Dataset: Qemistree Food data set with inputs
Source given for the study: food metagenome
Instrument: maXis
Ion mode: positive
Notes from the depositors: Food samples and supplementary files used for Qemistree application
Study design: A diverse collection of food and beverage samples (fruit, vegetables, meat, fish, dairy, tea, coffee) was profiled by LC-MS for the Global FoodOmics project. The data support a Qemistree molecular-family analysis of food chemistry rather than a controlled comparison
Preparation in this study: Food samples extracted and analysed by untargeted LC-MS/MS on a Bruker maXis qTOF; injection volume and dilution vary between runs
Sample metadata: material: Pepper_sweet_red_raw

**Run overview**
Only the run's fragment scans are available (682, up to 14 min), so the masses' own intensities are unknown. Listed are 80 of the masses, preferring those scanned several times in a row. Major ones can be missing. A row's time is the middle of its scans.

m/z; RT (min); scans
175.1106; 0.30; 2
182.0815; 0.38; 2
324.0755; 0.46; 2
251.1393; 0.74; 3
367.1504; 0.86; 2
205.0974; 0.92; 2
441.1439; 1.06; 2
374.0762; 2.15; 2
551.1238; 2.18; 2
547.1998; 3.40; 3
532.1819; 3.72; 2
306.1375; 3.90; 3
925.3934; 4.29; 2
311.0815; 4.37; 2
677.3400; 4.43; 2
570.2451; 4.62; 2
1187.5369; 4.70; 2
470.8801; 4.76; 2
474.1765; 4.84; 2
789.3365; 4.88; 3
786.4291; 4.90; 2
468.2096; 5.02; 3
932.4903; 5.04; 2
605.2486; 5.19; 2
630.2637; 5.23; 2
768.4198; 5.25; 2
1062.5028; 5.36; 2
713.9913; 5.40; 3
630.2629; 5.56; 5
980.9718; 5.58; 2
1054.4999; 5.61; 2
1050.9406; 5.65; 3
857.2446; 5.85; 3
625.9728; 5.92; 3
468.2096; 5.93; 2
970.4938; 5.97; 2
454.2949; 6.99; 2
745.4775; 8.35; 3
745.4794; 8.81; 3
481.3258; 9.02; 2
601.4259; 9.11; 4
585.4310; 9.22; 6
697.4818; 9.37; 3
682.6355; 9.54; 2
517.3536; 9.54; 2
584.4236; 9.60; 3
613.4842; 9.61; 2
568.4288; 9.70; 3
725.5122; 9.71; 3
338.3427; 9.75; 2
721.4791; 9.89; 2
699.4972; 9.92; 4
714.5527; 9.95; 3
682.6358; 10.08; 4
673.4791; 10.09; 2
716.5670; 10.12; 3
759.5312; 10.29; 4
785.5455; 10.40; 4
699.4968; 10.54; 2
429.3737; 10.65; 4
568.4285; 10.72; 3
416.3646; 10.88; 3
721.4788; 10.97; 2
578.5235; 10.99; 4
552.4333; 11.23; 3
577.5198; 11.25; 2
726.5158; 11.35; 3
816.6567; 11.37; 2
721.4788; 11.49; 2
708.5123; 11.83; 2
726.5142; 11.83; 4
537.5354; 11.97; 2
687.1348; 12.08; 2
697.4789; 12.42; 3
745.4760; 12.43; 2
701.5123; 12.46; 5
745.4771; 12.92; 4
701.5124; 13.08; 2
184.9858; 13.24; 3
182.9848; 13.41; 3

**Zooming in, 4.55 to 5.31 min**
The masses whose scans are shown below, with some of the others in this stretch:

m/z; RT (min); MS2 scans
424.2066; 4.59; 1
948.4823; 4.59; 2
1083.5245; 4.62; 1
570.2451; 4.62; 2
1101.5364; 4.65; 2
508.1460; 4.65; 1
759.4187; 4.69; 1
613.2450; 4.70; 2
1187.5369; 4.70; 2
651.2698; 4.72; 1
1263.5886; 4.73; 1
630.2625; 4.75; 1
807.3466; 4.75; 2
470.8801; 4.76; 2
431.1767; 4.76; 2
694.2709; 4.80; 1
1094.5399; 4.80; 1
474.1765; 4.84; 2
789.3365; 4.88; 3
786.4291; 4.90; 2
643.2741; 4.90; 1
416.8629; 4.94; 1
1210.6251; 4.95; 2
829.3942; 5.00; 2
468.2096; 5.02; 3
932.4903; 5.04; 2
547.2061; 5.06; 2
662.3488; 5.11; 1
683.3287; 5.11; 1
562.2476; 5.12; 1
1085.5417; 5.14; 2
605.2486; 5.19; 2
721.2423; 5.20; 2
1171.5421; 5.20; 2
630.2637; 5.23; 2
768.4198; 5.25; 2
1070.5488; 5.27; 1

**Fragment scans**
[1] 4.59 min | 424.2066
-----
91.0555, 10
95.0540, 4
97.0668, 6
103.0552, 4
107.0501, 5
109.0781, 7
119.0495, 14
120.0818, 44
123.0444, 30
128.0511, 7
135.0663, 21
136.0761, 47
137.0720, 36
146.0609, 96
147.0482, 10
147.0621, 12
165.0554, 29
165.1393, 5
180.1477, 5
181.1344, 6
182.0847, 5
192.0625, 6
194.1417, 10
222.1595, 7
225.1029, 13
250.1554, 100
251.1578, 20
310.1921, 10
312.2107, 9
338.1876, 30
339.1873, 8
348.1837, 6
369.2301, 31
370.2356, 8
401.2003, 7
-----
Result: Fragments with one fitting formula: 136.0761 C8H10NO+, 123.0444 C7H7O2+. Possible markers: 136.0761 (tyrosine immonium). Formula: undetermined. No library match.

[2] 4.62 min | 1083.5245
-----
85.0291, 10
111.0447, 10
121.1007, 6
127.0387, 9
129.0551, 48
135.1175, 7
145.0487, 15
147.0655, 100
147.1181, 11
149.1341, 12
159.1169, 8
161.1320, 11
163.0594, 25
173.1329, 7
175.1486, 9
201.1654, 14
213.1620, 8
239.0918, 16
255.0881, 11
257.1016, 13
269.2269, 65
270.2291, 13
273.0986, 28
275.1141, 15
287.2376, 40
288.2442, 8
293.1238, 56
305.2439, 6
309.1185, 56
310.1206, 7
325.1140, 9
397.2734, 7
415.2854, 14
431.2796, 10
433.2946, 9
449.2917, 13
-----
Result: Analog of Capsianoside ii (C=CC(C)(CCC=C(C)CCC=C(C)CCC=C(C)COC1OC(C)C(O)C(OC2OC(COC3OC(C)C(O)C(O)C3O)C(O)C(O)C2O)C1O)OC1OC(CO)C(O)C(O)C1OC1OC(CO)C(O)C(O)C1O); mass difference -2.0157, -H2. So [M+H]+ of C50H82O25. Treat the relationship as a lead only.
Assigned peaks:
415.2854 = C26H39O4+
397.2734 = C26H37O3+
325.1140 = C12H21O10+
309.1185 = C12H21O9+
293.1238 = C12H21O8+
275.1141 = C12H19O7+
269.2269 = C20H29+
257.1016 = C12H17O6+
239.0918 = C12H15O5+
175.1486 = C13H19+
173.1329 = C13H17+
163.0594 = C6H11O5+
161.1320 = C12H17+
159.1169 = C12H15+
147.0655 = C6H11O4+
135.1175 = C10H15+
129.0551 = C6H9O3+
127.0387 = C6H7O3+
121.1007 = C9H13+
111.0447 = C6H7O2+
85.0291 = C4H5O2+

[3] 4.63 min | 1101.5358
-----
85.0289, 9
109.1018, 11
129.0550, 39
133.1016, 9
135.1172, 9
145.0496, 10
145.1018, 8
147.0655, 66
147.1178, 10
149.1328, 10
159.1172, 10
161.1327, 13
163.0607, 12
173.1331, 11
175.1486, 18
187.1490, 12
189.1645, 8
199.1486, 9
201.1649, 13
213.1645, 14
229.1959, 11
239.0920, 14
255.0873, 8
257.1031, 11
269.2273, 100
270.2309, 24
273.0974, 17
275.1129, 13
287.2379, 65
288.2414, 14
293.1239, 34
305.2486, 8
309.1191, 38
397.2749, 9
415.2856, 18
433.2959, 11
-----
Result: [M+H]+ of C50H84O26; a weak lead is C=CC(C)(CCC=C(CO)CCC=C(C)CCC=C(C)COC1OC(COC2OC(C)C(O)C(O)C2O)C(OC2OC(C)C(O)C(O)C2O)C(O)C1O)OC1OC(CO)C(OC2OC(CO)C(O)C(O)C2O)C(O)C1O or something close to it. Class: Prenol lipids.
Ranked candidates for C50H84O26 [M+H]+:
C=CC(C)(CCC=C(CO)CCC=C(C)CCC=C(C)COC1OC(COC2OC(C)C(O)C(O)C2O)C(OC2OC(C)C(O)C(O)C2O)C(O)C1O)OC1OC(CO)C(OC2OC(CO)C(O)C(O)C2O)C(O)C1O 0.08
C=CC(C)(CCC=C(C)CCC=C(C)C(O)CC=C(C)COC1OC(COC2OC(C)C(O)C(O)C2O)C(OC2OC(C)C(O)C(O)C2O)C(O)C1O)OC1OC(CO)C(O)C(O)C1OC1OC(CO)C(O)C(O)C1O 0.06
Capsianoside III, C=CC(C)(CCC=C(C)CCC=C(C)CCC=C(C)COC1OC(CO)C(O)C(O)C1OC1OC(COC2OC(C)C(O)C(O)C2O)C(O)C(O)C1O)OC1OC(CO)C(O)C(O)C1OC1OC(CO)C(O)C(O)C1O 0.03
other 0.83
Assigned peaks:
433.2959 = C26H41O5+
415.2856 = C26H39O4+
397.2749 = C26H37O3+
309.1191 = C12H21O9+
305.2486 = C20H33O2+
293.1239 = C12H21O8+
287.2379 = C20H31O+
275.1129 = C12H19O7+
273.0974 = C12H17O7+
269.2273 = C20H29+
257.1031 = C12H17O6+
255.0873 = C12H15O6+
239.0920 = C12H15O5+
229.1959 = C17H25+
213.1645 = C16H21+
201.1649 = C15H21+
199.1486 = C15H19+
189.1645 = C14H21+
187.1490 = C14H19+
175.1486 = C13H19+
173.1331 = C13H17+
163.0607 = C6H11O5+
161.1327 = C12H17+
159.1172 = C12H15+
149.1328 = C11H17+
147.1178 = C11H15+
147.0655 = C6H11O4+
145.1018 = C11H13+
145.0496 = C6H9O4+
135.1172 = C10H15+
133.1016 = C10H13+
129.0550 = C6H9O3+
109.1018 = C8H13+
85.0289 = C4H5O2+

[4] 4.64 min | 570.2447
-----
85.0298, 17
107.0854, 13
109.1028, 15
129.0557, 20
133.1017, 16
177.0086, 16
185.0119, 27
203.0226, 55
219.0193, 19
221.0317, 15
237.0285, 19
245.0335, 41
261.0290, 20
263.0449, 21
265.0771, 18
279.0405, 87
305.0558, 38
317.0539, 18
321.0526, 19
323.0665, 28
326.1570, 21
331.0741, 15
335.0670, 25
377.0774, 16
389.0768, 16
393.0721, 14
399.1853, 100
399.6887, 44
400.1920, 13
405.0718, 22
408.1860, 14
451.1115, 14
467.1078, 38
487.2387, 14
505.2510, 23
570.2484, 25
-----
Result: Fragments with one fitting formula: 133.1017 C10H13+, 107.0854 C8H11+. Formula: undetermined. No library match.

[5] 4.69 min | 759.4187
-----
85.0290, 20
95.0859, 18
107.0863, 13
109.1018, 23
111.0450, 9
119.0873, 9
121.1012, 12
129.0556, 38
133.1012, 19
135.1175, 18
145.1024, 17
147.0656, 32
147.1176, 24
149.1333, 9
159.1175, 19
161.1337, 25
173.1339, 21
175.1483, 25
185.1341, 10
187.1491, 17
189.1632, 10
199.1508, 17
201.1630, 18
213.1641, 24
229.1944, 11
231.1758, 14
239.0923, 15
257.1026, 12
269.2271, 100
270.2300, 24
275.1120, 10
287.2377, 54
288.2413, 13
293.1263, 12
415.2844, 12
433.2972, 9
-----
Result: Likely formula C38H62O15 ([M+H]+, ion C38H63O15+). Class: Prenol lipids.
Assigned peaks:
433.2972 = C26H41O5+
415.2844 = C26H39O4+
287.2377 = C20H31O+
275.1120 = C12H19O7+
269.2271 = C20H29+
257.1026 = C12H17O6+
239.0923 = C12H15O5+
229.1944 = C17H25+
213.1641 = C16H21+
189.1632 = C14H21+
187.1491 = C14H19+
175.1483 = C13H19+
161.1337 = C12H17+
159.1175 = C12H15+
149.1333 = C11H17+
147.1176 = C11H15+
147.0656 = C6H11O4+
145.1024 = C11H13+
135.1175 = C10H15+
133.1012 = C10H13+
129.0556 = C6H9O3+
121.1012 = C9H13+
111.0450 = C6H7O2+
109.1018 = C8H13+
107.0863 = C8H11+
95.0859 = C7H11+
85.0290 = C4H5O2+

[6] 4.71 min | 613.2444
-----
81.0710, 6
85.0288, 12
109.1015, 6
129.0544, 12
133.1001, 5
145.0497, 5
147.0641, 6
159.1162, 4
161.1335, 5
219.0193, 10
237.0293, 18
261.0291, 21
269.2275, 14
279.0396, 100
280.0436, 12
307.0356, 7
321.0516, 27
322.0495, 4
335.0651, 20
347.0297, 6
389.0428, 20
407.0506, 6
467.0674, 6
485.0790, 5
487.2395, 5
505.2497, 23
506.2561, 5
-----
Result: Fragments with one fitting formula: 109.1015 C8H13+, 85.0288 C4H5O2+. Formula: undetermined. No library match.

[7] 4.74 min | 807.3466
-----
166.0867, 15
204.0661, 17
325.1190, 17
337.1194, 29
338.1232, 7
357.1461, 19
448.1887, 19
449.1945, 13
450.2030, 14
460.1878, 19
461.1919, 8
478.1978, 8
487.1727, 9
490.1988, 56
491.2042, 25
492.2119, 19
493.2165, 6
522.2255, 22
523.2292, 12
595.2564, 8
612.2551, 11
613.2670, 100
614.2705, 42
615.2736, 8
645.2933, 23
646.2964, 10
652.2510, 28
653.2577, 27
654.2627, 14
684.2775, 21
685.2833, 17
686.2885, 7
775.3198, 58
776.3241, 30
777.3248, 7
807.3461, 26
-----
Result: Likely formula C41H50N4O13 ([M+H]+, ion C41H51N4O13+). Class: Tetrapyrroles and derivatives.
Ranked candidates for C41H50N4O13 [M+H]+:
C=CC1=C(C)C(Cc2[nH]c(C3c4[nH]c(Cc5[nH]c(C=O)c(C)c5CCOC5OC(CO)C(O)C(O)C5O)c(C)c4C(=O)C3C(=O)OC)c(CCC(=O)O)c2C)NC1=O 0.50
other 0.50
Assigned peaks:
807.3461 = C41H51N4O13+ (precursor)
775.3198 = C40H47N4O12+ (loss of CH4O)
685.2833 = C34H43N3O12+•
684.2775 = C34H42N3O12+
653.2577 = C35H41O12+
652.2510 = C33H38N3O11+
645.2933 = C35H41N4O8+
612.2551 = C31H38N3O10+
523.2292 = C25H35N2O10+
522.2255 = C28H32N3O7+
490.1988 = C27H28N3O6+
487.1727 = C24H27N2O9+
478.1978 = C26H28N3O6+
460.1878 = C26H26N3O5+
450.2030 = C25H28N3O5+
448.1887 = C25H26N3O5+
357.1461 = C19H21N2O5+
325.1190 = C18H17N2O4+
204.0661 = C11H10NO3+
166.0867 = C9H12NO2+

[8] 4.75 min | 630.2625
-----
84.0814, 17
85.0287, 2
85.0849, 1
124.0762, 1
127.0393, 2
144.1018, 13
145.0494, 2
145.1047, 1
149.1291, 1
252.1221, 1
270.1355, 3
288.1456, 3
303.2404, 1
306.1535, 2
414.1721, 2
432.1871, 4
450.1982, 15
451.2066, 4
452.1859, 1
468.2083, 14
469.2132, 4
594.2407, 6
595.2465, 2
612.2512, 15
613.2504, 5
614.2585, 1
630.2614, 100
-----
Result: Precursor ion composition C33H39F3N3O4S+; no structure assigned.
Assigned peaks:
630.2614 = C33H39F3N3O4S+ (precursor)
612.2512 = C33H37F3N3O3S+ (loss of H2O)
594.2407 = C33H35F3N3O2S+ (loss of 2 H2O)
288.1456 = C11H24F2NO3S+
270.1355 = C14H17F3N2+•
149.1291 = C6H17N2O2+
144.1018 = C7H14NO2+
85.0287 = C4H5O2+
84.0814 = C5H10N+

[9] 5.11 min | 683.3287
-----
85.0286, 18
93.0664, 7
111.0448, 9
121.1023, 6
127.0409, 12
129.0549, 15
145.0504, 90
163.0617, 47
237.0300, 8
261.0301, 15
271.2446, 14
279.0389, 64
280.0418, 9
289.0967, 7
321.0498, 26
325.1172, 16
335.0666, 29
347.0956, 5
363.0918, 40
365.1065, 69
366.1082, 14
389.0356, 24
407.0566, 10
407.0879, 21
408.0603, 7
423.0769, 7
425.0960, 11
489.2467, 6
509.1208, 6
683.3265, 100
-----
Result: Fragments with one fitting formula: 129.0549 C6H9O3+, 111.0448 C6H7O2+, 85.0286 C4H5O2+. Formula: undetermined. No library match.

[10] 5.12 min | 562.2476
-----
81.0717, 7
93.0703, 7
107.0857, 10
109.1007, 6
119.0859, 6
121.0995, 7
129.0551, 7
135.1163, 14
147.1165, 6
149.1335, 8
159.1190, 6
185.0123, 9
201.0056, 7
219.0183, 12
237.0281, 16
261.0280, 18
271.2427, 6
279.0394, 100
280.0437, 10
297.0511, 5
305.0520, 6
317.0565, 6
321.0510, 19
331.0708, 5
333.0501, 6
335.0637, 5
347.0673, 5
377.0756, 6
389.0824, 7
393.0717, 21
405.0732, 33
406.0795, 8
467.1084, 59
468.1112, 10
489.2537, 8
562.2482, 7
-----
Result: Fragments with one fitting formula: 147.1165 C11H15+, 129.0551 C6H9O3+, 119.0859 C9H11+, 109.1007 C8H13+, 107.0857 C8H11+, 93.0703 C7H9+. Formula: undetermined. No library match.

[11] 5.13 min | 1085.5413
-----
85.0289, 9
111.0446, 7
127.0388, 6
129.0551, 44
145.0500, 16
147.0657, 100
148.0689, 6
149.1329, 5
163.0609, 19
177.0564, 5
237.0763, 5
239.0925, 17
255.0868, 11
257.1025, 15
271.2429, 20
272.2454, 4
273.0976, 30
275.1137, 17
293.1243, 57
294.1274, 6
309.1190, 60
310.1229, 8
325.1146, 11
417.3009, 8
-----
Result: [M+H]+ of Capsianoside ii (C50H84O25); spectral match. OC1C(O)C(COC2OC(C)C(O)C(O)C2O)OC(OC2C(O)C(C)OC(OCC(C)=CCCC(C)=CCCC(C)=CCCC(C)(C=C)OC3OC(CO)C(O)C(O)C3OC3OC(CO)C(O)C(O)C3O)C2O)C1O Stereochemistry is not determined.
Assigned peaks:
417.3009 = C26H41O4+
325.1146 = C12H21O10+
309.1190 = C12H21O9+
293.1243 = C12H21O8+
275.1137 = C12H19O7+
273.0976 = C12H17O7+
271.2429 = C20H31+
257.1025 = C12H17O6+
255.0868 = C12H15O6+
239.0925 = C12H15O5+
237.0763 = C12H13O5+
163.0609 = C6H11O5+
149.1329 = C11H17+
147.0657 = C6H11O4+
145.0500 = C6H9O4+
129.0551 = C6H9O3+
127.0388 = C6H7O3+
111.0446 = C6H7O2+
85.0289 = C4H5O2+

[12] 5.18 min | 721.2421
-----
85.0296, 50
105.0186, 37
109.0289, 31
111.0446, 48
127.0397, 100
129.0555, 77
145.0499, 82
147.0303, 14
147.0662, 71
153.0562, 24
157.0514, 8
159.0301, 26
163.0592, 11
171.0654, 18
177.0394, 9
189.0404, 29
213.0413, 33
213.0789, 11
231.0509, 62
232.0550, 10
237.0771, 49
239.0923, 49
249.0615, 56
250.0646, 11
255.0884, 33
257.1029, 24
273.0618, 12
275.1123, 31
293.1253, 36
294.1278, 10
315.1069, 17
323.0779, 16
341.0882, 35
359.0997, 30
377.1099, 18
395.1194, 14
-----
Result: Likely formula C27H44O22 ([M+H]+, ion C27H45O22+).
Assigned peaks:
395.1194 = C15H23O12+
377.1099 = C15H21O11+
341.0882 = C15H17O9+
323.0779 = C15H15O8+
315.1069 = C14H19O8+
275.1123 = C12H19O7+
273.0618 = C11H13O8+
257.1029 = C12H17O6+
249.0615 = C9H13O8+
239.0923 = C12H15O5+
237.0771 = C12H13O5+
231.0509 = C9H11O7+
189.0404 = C7H9O6+
177.0394 = C6H9O6+
171.0654 = C8H11O4+
147.0662 = C6H11O4+
145.0499 = C6H9O4+
129.0555 = C6H9O3+
127.0397 = C6H7O3+
111.0446 = C6H7O2+
109.0289 = C6H5O2+
105.0186 = C3H5O4+

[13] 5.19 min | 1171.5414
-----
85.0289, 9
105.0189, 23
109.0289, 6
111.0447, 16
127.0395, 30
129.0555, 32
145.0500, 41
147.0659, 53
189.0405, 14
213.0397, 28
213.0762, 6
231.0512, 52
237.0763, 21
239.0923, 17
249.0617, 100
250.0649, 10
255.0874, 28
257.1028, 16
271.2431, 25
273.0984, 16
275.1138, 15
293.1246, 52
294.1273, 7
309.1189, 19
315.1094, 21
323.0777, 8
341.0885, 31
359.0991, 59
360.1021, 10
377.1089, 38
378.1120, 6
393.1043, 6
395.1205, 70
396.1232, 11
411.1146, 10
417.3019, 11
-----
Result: Composition C53H87O28+; not identified further. Class: Prenol lipids.
Assigned peaks:
417.3019 = C26H41O4+
411.1146 = C15H23O13+
395.1205 = C15H23O12+
393.1043 = C15H21O12+
377.1089 = C15H21O11+
359.0991 = C15H19O10+
341.0885 = C15H17O9+
323.0777 = C15H15O8+
315.1094 = C14H19O8+
309.1189 = C12H21O9+
293.1246 = C12H21O8+
275.1138 = C12H19O7+
273.0984 = C12H17O7+
271.2431 = C20H31+
257.1028 = C12H17O6+
255.0874 = C12H15O6+
249.0617 = C9H13O8+
239.0923 = C12H15O5+
237.0763 = C12H13O5+
231.0512 = C9H11O7+
213.0762 = C10H13O5+
213.0397 = C9H9O6+
189.0405 = C7H9O6+
147.0659 = C6H11O4+
145.0500 = C6H9O4+
129.0555 = C6H9O3+
127.0395 = C6H7O3+
111.0447 = C6H7O2+
109.0289 = C6H5O2+
105.0189 = C3H5O4+
85.0289 = C4H5O2+

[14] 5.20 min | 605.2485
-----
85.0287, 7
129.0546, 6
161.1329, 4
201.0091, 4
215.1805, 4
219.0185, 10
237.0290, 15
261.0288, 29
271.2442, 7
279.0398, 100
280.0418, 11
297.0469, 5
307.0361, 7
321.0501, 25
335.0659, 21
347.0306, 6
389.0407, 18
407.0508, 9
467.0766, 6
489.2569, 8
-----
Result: Formula C34H37FN2O5S ([M+H]+), rings plus double bonds: 17. No structure assigned.
Assigned peaks:
407.0508 = C21H12FN2O4S+
389.0407 = C21H10FN2O3S+
161.1329 = C12H17+
129.0546 = C6H9O3+
85.0287 = C4H5O2+

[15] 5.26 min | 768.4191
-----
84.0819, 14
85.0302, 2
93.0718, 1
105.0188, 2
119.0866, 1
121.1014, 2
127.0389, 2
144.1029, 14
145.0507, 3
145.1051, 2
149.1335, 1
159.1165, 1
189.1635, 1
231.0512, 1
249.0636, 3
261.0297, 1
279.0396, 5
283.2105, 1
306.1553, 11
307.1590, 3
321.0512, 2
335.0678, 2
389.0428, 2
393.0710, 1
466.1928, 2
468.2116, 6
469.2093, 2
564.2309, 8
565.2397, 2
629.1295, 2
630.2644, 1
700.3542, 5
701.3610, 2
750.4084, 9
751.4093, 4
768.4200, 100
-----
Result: Losses from the precursor: H2O to 750.4084, C5H8 to 700.3542. Fragments with one fitting formula: 159.1165 C12H15+, 149.1335 C11H17+, 127.0389 C6H7O3+, 121.1014 C9H13+, 105.0188 C3H5O4+. Formula: undetermined. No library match.

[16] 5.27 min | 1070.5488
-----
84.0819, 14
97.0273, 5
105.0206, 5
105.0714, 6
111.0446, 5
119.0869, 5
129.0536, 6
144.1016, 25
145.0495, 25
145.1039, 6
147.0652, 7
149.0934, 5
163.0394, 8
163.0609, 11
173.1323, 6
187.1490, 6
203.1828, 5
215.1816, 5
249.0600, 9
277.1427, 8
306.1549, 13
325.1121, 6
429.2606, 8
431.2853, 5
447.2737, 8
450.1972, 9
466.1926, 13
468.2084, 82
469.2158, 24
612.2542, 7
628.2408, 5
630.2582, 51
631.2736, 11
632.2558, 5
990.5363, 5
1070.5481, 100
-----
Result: Fragments with one fitting formula: 173.1323 C13H17+, 111.0446 C6H7O2+. Formula: undetermined. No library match.

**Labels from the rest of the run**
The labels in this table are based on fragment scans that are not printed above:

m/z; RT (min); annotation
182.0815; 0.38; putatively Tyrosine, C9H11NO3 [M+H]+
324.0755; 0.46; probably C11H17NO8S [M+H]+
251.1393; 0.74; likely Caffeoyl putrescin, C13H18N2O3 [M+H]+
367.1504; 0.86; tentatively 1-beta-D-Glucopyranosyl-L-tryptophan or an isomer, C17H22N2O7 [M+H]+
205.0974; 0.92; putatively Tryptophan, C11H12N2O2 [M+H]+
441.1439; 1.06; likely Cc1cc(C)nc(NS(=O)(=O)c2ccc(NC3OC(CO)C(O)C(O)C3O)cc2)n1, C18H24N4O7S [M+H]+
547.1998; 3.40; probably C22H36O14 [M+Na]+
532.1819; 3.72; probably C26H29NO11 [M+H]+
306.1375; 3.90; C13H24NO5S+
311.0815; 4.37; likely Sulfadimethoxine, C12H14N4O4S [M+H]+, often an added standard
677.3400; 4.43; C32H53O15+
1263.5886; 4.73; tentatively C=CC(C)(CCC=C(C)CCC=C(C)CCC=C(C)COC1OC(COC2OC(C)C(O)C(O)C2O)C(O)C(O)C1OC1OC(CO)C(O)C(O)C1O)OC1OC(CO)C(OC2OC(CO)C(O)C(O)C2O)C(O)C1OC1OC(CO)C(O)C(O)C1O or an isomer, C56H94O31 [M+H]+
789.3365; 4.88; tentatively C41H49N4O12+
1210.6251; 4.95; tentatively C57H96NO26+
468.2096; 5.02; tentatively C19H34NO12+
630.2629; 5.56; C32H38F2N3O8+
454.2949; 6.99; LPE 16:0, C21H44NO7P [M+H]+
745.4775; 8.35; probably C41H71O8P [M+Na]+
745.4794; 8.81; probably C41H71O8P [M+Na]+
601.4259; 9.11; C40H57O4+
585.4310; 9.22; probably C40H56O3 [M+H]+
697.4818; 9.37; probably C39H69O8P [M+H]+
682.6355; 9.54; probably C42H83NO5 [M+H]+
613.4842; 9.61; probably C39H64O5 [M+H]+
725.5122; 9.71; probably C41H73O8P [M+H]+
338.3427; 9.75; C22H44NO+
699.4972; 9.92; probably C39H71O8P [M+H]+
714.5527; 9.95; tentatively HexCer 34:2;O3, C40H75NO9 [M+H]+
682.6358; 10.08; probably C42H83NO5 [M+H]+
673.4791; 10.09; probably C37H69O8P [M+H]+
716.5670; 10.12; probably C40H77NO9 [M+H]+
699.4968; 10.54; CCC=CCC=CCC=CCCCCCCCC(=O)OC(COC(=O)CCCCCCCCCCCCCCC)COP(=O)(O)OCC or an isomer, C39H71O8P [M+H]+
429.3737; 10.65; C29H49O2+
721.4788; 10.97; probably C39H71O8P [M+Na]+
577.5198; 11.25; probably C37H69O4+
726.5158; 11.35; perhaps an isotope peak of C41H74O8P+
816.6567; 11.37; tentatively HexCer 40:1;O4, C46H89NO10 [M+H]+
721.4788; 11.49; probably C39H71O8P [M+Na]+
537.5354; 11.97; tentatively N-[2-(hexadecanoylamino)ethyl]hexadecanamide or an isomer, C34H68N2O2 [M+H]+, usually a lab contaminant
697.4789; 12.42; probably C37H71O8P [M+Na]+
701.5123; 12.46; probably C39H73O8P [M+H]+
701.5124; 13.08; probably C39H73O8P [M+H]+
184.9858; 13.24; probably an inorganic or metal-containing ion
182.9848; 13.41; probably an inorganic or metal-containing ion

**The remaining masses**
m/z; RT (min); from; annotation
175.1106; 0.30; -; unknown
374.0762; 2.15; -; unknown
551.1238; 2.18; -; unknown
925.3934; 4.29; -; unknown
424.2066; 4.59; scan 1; unknown
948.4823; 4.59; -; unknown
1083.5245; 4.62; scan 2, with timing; probably [M+H-H2O]+ of the molecule that gives 1101.5364 (C50H84O26)
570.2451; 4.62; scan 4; unknown
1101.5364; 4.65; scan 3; tentatively C=CC(C)(CCC=C(CO)CCC=C(C)CCC=C(C)COC1OC(COC2OC(C)C(O)C(O)C2O)C(OC2OC(C)C(O)C(O)C2O)C(O)C1O)OC1OC(CO)C(OC2OC(CO)C(O)C(O)C2O)C(O)C1O or an isomer, C50H84O26 [M+H]+
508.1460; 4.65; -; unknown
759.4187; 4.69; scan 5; probably C38H62O15 [M+H]+
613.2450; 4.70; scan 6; unknown
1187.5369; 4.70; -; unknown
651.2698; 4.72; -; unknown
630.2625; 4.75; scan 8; C33H39F3N3O4S+
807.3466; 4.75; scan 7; probably C41H50N4O13 [M+H]+
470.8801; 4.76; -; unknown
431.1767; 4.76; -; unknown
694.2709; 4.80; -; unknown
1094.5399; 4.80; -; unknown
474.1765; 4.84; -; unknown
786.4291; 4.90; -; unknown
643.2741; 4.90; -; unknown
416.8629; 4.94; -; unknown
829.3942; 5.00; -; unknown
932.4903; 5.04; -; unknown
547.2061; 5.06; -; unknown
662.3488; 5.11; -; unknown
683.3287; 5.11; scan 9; unknown
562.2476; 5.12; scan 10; unknown
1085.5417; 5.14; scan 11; putatively Capsianoside ii or an isomer, C50H84O25 [M+H]+
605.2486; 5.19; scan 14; probably C34H37FN2O5S [M+H]+
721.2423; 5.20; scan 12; probably C27H44O22 [M+H]+
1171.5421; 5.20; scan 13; C53H87O28+
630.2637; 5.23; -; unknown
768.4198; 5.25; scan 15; unknown
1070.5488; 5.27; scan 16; unknown
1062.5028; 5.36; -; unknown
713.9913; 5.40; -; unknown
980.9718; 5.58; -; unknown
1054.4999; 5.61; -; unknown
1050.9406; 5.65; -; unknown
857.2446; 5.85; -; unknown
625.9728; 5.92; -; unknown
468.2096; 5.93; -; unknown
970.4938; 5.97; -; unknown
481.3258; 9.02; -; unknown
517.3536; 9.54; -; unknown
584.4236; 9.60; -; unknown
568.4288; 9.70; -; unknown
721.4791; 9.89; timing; probably [M+Na]+ of the molecule that gives 699.4972 (C39H71O8P)
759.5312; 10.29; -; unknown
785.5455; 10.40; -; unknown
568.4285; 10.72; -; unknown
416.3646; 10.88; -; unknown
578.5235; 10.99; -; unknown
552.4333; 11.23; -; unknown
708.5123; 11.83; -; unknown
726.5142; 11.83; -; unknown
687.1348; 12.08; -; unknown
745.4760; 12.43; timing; probably [M+2Na-H]+ of the molecule that gives 701.5123 (C39H73O8P)
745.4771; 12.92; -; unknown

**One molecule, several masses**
- At 4.65 min, 2 masses probably come from one molecule, tentatively C=CC(C)(CCC=C(CO)CCC=C(C)CCC=C(C)COC1OC(COC2OC(C)C(O)C(O)C2O)C(OC2OC(C)C(O)C(O)C2O)C(O)C1O)OC1OC(CO)C(OC2OC(CO)C(O)C(O)C2O)C(O)C1O or an isomer (C50H84O26): 1101.5364 [M+H]+ and 1083.5245 [M+H-H2O]+.
- At 9.92 min, 2 masses probably come from one molecule, C39H71O8P: 699.4972 [M+H]+ and 721.4791 [M+Na]+.
- At 12.46 min, 2 masses probably come from one molecule, C39H73O8P: 701.5123 [M+H]+ and 745.4760 [M+2Na-H]+.